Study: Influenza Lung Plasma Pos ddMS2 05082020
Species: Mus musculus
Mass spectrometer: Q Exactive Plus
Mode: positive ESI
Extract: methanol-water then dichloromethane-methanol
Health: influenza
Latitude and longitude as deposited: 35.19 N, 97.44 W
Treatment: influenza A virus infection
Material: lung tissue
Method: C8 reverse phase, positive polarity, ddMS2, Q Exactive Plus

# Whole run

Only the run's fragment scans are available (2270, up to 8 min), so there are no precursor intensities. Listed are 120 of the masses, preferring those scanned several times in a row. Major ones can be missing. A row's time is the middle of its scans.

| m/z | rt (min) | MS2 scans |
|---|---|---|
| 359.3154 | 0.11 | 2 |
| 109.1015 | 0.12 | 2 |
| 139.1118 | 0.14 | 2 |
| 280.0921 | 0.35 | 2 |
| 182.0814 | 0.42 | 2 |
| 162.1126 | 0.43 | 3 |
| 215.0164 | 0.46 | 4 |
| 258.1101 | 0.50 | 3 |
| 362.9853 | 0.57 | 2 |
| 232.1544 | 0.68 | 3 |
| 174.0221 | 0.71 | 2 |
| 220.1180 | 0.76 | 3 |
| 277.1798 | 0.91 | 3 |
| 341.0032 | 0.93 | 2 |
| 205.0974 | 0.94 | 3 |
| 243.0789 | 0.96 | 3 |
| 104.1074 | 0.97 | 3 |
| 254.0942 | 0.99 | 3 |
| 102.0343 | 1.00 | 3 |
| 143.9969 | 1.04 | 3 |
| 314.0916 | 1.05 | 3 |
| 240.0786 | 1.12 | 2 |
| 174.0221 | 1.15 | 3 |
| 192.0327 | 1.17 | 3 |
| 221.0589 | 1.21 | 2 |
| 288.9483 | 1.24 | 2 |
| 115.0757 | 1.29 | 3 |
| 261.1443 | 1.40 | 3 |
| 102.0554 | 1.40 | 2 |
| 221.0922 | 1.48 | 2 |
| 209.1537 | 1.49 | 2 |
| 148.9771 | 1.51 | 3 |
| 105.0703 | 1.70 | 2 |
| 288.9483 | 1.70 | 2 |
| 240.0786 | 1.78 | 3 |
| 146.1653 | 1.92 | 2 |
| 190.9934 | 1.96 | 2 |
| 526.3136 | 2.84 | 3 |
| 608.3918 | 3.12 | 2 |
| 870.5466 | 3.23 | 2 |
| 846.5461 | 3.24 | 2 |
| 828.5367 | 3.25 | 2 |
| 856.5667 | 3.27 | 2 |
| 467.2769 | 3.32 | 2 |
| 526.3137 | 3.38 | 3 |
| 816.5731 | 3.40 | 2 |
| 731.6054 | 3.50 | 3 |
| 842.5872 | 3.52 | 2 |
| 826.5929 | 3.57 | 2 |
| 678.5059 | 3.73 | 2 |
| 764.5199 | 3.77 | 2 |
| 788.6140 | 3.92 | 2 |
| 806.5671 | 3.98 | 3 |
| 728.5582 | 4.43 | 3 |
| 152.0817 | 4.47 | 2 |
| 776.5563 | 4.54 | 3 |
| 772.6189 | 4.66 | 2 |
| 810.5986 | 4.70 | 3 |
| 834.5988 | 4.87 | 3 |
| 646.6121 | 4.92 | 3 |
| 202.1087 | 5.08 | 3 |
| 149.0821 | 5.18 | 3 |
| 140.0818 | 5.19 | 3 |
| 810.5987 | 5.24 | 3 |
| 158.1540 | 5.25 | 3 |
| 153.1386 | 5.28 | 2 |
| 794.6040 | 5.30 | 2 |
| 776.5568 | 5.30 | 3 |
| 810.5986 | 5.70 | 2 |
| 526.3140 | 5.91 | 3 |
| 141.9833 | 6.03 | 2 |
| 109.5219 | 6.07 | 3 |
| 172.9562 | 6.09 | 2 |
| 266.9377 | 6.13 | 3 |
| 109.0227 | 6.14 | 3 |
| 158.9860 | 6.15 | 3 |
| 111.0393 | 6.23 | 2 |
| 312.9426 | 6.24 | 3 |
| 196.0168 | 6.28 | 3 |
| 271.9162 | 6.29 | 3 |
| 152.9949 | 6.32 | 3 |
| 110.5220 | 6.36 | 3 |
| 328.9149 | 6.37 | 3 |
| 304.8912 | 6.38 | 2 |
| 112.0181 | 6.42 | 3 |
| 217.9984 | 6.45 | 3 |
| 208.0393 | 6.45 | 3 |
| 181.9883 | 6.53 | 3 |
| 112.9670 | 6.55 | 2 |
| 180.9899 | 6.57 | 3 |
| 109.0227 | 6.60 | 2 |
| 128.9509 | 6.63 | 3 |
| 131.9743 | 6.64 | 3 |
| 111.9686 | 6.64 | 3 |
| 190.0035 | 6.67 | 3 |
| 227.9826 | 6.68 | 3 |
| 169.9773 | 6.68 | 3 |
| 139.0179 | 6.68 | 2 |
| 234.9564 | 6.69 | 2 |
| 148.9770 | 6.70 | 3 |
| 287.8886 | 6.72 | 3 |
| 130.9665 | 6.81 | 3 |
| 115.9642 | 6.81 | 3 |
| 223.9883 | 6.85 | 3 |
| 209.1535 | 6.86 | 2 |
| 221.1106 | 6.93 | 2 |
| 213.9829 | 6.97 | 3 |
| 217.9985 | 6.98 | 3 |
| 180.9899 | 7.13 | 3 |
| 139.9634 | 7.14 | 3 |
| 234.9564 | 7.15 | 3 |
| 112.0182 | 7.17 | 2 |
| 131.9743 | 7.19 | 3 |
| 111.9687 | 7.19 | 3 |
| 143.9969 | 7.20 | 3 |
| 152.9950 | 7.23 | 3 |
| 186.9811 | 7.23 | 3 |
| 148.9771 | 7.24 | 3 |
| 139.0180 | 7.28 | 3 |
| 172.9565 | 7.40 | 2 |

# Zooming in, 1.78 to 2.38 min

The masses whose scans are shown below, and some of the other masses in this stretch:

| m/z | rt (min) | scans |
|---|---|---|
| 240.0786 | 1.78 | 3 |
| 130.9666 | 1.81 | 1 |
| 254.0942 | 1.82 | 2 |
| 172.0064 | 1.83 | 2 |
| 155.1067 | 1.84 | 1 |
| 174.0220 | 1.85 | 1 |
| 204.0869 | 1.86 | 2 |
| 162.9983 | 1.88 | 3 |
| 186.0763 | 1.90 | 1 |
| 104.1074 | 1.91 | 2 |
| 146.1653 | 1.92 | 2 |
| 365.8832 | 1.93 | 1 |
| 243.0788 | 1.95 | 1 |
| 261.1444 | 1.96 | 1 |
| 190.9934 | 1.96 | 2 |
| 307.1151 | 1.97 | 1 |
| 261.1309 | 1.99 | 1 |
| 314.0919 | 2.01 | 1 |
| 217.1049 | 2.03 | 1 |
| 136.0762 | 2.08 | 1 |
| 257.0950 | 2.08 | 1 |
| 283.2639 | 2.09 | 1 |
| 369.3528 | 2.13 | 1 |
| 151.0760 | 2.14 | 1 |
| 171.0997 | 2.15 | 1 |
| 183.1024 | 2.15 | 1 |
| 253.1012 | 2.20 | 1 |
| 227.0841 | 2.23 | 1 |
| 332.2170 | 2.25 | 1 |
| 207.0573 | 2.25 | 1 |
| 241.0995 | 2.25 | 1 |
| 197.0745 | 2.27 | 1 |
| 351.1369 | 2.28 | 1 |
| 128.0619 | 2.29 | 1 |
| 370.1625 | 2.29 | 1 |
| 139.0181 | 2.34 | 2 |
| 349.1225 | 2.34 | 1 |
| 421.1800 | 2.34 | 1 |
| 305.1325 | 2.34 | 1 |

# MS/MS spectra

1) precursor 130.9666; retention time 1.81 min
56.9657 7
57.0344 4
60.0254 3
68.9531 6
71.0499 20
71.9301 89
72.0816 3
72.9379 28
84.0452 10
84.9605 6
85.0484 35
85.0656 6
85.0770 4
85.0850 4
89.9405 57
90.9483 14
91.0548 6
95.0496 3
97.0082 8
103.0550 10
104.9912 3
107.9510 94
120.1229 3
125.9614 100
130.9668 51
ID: Likely inorganic or metal-containing ion. (p = 0.80)

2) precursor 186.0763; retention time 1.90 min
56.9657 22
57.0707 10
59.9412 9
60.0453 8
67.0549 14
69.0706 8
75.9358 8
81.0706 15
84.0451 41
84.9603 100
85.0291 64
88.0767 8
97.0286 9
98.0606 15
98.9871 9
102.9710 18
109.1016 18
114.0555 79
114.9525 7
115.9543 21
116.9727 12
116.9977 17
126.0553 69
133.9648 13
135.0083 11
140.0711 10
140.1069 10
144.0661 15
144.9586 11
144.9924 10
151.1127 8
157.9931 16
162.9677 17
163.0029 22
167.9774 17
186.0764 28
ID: Ion formula C8H12NO4+; adduct and structure open. This scan alone may not settle the call.

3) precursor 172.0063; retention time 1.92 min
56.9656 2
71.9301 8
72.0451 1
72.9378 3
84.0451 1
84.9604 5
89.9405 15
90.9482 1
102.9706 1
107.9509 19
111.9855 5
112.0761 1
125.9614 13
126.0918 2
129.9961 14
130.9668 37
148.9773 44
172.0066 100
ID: Likely inorganic or metal-containing ion. This scan alone may not settle the call. (p = 0.78)

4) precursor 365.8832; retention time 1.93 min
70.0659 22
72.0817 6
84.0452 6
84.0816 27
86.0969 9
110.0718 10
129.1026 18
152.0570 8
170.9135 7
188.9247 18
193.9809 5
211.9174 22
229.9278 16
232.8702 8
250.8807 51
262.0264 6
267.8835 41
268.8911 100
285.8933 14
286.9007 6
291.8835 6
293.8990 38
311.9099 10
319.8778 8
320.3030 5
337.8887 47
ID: Likely inorganic or metal-containing ion. (p = 0.80)

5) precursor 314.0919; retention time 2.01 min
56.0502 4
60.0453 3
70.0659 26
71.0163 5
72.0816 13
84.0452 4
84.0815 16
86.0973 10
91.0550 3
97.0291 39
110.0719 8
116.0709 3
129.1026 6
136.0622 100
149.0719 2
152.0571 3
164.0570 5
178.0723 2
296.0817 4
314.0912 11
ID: [M+H]+ of C11H15N5O4S; a weak lead is 5'-Deoxy-5'-(methylsulfinyl)adenosine, C[S+]([O-])CC1OC(n2cnc3c(N)ncnc32)C(O)C1O or something close to it. (p = 0.62). Likely class: 5'-deoxyribonucleosides.
Structure candidates for C11H15N5O4S [M+H]+, most likely first: 5'-Deoxy-5'-(methylsulfinyl)adenosine, C[S+]([O-])CC1OC(n2cnc3c(N)ncnc32)C(O)C1O 0.29; none of these 0.71
Peak formulas, by exact mass: 314.0912 C11H16N5O4S+ (precursor); 296.0817 C11H14N5O3S+ loss of H2O; 164.0570 C6H6N5O+ loss of C5H10O3S; 136.0622 C5H6N5+ loss of C6H10O4S; 129.1026 C6H13N2O+ loss of C5H3N3O3S; 110.0719 C5H8N3+; 97.0291 C5H5O2+; 86.0973 C5H12N+; 84.0815 C5H10N+; 84.0452 C4H6NO+; 72.0816 C4H10N+; 70.0659 C4H8N+

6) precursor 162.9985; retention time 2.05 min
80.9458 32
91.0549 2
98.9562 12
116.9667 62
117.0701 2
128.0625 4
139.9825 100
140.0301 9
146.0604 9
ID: Likely inorganic or metal-containing ion. This scan alone may not settle the call. (p = 0.77)

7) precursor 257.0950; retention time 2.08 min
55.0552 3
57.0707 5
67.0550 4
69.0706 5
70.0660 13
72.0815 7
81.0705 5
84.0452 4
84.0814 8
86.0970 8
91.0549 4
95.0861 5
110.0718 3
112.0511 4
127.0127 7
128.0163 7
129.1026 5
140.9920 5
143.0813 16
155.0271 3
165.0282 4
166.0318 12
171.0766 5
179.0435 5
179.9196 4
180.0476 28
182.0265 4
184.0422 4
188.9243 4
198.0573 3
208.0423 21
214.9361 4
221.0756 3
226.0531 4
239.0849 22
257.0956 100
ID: Probably not a sample metabolite as such: iron adduct ion, FeC10H21N2O2+. (p = 0.79)

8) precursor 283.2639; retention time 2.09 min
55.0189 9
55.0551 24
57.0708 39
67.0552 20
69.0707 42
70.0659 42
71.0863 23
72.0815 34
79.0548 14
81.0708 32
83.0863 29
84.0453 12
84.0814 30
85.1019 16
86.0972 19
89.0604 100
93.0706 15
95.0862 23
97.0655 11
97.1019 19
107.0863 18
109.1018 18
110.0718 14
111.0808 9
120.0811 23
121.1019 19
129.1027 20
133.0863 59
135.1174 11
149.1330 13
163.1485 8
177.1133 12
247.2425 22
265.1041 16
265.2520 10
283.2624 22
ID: Low-mass fragments fit 109.1018 C8H13+, 97.1019 C7H13+, 97.0655 C6H9O+, 95.0862 C7H11+, 89.0604 C4H9O2+, 85.1019 C6H13+, 83.0863 C6H11+, 81.0708 C6H9+, 79.0548 C6H7+, 72.0815 C4H10N+, 71.0863 C5H11+, 70.0659 C4H8N+, 69.0707 C5H9+, 67.0552 C5H7+, 57.0708 C4H9+, 55.0551 C4H7+, 55.0189 C3H3O+. Often a marker: 89.0604 (polyethylene glycol unit), 70.0659 (proline immonium); isomers are possible.

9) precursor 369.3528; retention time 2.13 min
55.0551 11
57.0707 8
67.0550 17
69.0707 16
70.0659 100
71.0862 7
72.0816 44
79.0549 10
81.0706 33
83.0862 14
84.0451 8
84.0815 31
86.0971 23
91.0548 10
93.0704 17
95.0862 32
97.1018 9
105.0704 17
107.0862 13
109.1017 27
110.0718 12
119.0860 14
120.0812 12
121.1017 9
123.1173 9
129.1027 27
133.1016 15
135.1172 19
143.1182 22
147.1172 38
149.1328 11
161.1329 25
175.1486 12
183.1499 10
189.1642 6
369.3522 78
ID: Low-mass fragments fit 161.1329 C12H17+, 149.1328 C11H17+, 147.1172 C11H15+, 135.1172 C10H15+, 133.1016 C10H13+, 123.1173 C9H15+, 121.1017 C9H13+, 120.0812 C8H10N+, 119.0860 C9H11+, 110.0718 C5H8N3+, 109.1017 C8H13+, 107.0862 C8H11+, 105.0704 C8H9+, 97.1018 C7H13+, 95.0862 C7H11+, 93.0704 C7H9+, 91.0548 C7H7+, 86.0971 C5H12N+, 84.0815 C5H10N+, 84.0451 C4H6NO+, 83.0862 C6H11+, 81.0706 C6H9+, 79.0549 C6H7+, 72.0816 C4H10N+, 71.0862 C5H11+, 70.0659 C4H8N+, 69.0707 C5H9+, 67.0550 C5H7+, 57.0707 C4H9+, 55.0551 C4H7+. Often a marker: 86.0971 (leucine or isoleucine immonium), 84.0815 (lysine or pipecolate immonium), 70.0659 (proline immonium); isomers are possible.

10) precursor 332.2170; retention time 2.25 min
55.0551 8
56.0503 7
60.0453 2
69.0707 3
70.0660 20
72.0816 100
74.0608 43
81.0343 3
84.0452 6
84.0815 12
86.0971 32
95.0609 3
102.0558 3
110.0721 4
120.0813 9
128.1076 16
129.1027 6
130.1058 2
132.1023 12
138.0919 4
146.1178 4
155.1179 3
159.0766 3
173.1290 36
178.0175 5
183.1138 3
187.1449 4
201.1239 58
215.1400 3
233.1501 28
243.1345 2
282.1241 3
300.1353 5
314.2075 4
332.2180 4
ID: C15H30N3O5+; most likely C15H29N3O5 as [M+H]+. No structure assigned. (p = 0.95).
Structure candidates for C15H29N3O5 [M+H]+, most likely first: Leu-Thr-Val, CC(C)CC(N)C(=O)NC(C(=O)NC(C(=O)O)C(C)C)C(C)O 0.07; Val-Thr-Leu, CC(C)CC(NC(=O)C(NC(=O)C(N)C(C)C)C(C)O)C(=O)O 0.07; none of these 0.86
Peak formulas, by exact mass: 332.2180 C15H30N3O5+ (precursor); 233.1501 C10H21N2O4+ loss of C5H9NO; 201.1239 C9H17N2O3+ loss of C6H13NO2; 173.1290 C8H17N2O2+ loss of C7H13NO3; 132.1023 C6H14NO2+; 129.1027 C6H13N2O+; 128.1076 C7H14NO+; 120.0813 C8H10N+; 86.0971 C5H12N+; 84.0815 C5H10N+; 84.0452 C4H6NO+; 74.0608 C3H8NO+; 72.0816 C4H10N+; 70.0660 C4H8N+; 56.0503 C3H6N+; 55.0551 C4H7+

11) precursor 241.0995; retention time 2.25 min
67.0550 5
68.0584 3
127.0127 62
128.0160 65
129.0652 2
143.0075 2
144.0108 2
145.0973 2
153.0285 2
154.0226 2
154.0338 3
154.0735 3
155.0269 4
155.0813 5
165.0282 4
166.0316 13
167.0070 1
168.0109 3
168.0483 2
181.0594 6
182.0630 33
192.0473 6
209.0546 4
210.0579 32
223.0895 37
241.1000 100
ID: Probably not a sample metabolite as such: iron adduct ion, FeC10H21N2O+. (p = 0.90)

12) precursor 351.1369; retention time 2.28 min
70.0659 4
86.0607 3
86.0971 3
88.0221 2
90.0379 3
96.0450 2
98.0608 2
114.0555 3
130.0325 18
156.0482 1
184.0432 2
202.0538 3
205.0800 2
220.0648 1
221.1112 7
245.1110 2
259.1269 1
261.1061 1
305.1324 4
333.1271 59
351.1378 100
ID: Ranked ion formulas (unconfirmed): C17H23N2O4S+, score 0.87. The first would be C17H22N2O4S as [M+H]+. If C17H23N2O4S+: assigned ions: 333.1271 C17H21N2O3S+, 305.1324 C16H21N2O2S+, 221.1112 C12H17N2S+, 202.0538 C8H12NO3S+, 130.0325 C5H8NOS+, 114.0555 C5H8NO2+, 90.0379 C3H8NS+, 86.0971 C5H12N+, 86.0607 C4H8NO+, 70.0659 C4H8N+.

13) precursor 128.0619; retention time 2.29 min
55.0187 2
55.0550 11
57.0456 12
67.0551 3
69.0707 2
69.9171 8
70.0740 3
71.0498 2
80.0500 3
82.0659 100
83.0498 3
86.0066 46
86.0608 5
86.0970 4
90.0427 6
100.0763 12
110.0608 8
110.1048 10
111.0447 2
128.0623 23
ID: Unassigned.

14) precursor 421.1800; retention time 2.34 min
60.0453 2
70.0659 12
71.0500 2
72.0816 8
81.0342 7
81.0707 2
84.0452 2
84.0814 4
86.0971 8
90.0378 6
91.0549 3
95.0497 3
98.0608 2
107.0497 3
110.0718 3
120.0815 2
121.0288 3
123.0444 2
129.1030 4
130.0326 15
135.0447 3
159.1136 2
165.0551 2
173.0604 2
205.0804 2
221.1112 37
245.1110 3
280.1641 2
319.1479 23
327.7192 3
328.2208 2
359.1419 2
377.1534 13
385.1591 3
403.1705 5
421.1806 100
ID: Mass differences fit H2O to 403.1705. Low-mass fragments fit 159.1136 C7H15N2O2+, 129.1030 C6H13N2O+, 120.0815 C8H10N+, 110.0718 C5H8N3+, 107.0497 C7H7O+, 98.0608 C5H8NO+, 95.0497 C6H7O+, 91.0549 C7H7+, 86.0971 C5H12N+, 84.0814 C5H10N+, 84.0452 C4H6NO+, 81.0707 C6H9+, 81.0342 C5H5O+, 72.0816 C4H10N+, 71.0500 C4H7O+, 70.0659 C4H8N+, 60.0453 C2H6NO+. Often a marker: 86.0971 (leucine or isoleucine immonium), 70.0659 (proline immonium); isomers are possible. Ranked ion formulas (unconfirmed): C21H29N2O5S+, score 0.26.

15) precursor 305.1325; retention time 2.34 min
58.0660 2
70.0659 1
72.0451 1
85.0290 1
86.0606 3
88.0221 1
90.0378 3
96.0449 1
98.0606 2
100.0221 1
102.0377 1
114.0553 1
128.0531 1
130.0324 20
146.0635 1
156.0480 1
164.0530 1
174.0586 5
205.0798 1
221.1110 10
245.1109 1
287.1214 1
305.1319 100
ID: C16H21N2O2S+; most likely C16H20N2O2S as [M+H]+. No structure assigned. (p = 0.80).
Peak formulas, by exact mass: 305.1319 C16H21N2O2S+ (precursor); 221.1110 C12H17N2S+ loss of C4H4O2; 174.0586 C7H12NO2S+ loss of C9H9N; 164.0530 C9H10NS+ loss of C7H11NO2; 156.0480 C7H10NOS+ loss of C9H11NO; 130.0324 C5H8NOS+ loss of C11H13NO; 128.0531 C6H10NS+ loss of C10H11NO2; 114.0553 C5H8NO2+ loss of C11H13NS; 100.0221 C4H6NS+; 98.0606 C5H8NO+; 96.0449 C5H6NO+; 90.0378 C3H8NS+; 88.0221 C3H6NS+; 86.0606 C4H8NO+; 72.0451 C3H6NO+; 58.0660 C3H8N+

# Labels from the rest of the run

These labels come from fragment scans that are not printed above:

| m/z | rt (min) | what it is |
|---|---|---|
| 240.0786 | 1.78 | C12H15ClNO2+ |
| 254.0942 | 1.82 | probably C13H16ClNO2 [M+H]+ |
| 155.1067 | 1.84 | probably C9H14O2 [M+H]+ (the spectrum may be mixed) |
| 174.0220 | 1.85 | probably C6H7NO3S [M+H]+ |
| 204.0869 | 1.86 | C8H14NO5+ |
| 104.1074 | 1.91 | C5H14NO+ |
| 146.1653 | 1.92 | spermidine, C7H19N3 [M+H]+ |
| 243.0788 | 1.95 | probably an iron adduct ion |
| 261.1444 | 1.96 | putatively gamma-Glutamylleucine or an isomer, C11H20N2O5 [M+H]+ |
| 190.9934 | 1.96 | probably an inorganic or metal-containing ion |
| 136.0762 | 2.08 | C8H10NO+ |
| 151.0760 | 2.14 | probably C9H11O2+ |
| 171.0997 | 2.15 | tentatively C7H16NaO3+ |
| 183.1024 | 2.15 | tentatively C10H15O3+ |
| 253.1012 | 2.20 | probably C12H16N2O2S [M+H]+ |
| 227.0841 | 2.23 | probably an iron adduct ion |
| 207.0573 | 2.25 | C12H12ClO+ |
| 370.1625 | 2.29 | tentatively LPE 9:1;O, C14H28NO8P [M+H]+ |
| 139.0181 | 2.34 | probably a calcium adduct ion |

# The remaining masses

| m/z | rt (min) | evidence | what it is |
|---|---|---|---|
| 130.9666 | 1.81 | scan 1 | probably an inorganic or metal-containing ion |
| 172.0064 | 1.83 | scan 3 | probably an inorganic or metal-containing ion |
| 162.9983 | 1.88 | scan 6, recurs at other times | probably an inorganic or metal-containing ion (perhaps background, or a peak's tail) |
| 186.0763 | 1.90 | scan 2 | probably C8H12NO4+ |
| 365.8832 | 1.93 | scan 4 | probably an inorganic or metal-containing ion |
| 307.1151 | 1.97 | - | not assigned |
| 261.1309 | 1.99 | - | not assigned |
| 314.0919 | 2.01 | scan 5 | tentatively 5'-Deoxy-5'-(methylsulfinyl)adenosine or an isomer, C11H15N5O4S [M+H]+ |
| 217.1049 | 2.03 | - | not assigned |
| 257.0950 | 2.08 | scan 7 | probably an iron adduct ion |
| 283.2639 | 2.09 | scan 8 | not assigned |
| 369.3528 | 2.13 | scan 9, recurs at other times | not assigned (perhaps background, or a peak's tail) |
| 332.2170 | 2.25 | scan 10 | probably C15H29N3O5 [M+H]+ |
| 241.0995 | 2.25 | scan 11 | probably an iron adduct ion |
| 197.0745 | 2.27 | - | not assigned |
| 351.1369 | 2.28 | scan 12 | not assigned |
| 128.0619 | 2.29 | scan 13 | not assigned |
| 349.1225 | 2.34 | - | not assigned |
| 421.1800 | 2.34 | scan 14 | not assigned |
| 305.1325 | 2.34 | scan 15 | probably C16H20N2O2S [M+H]+ |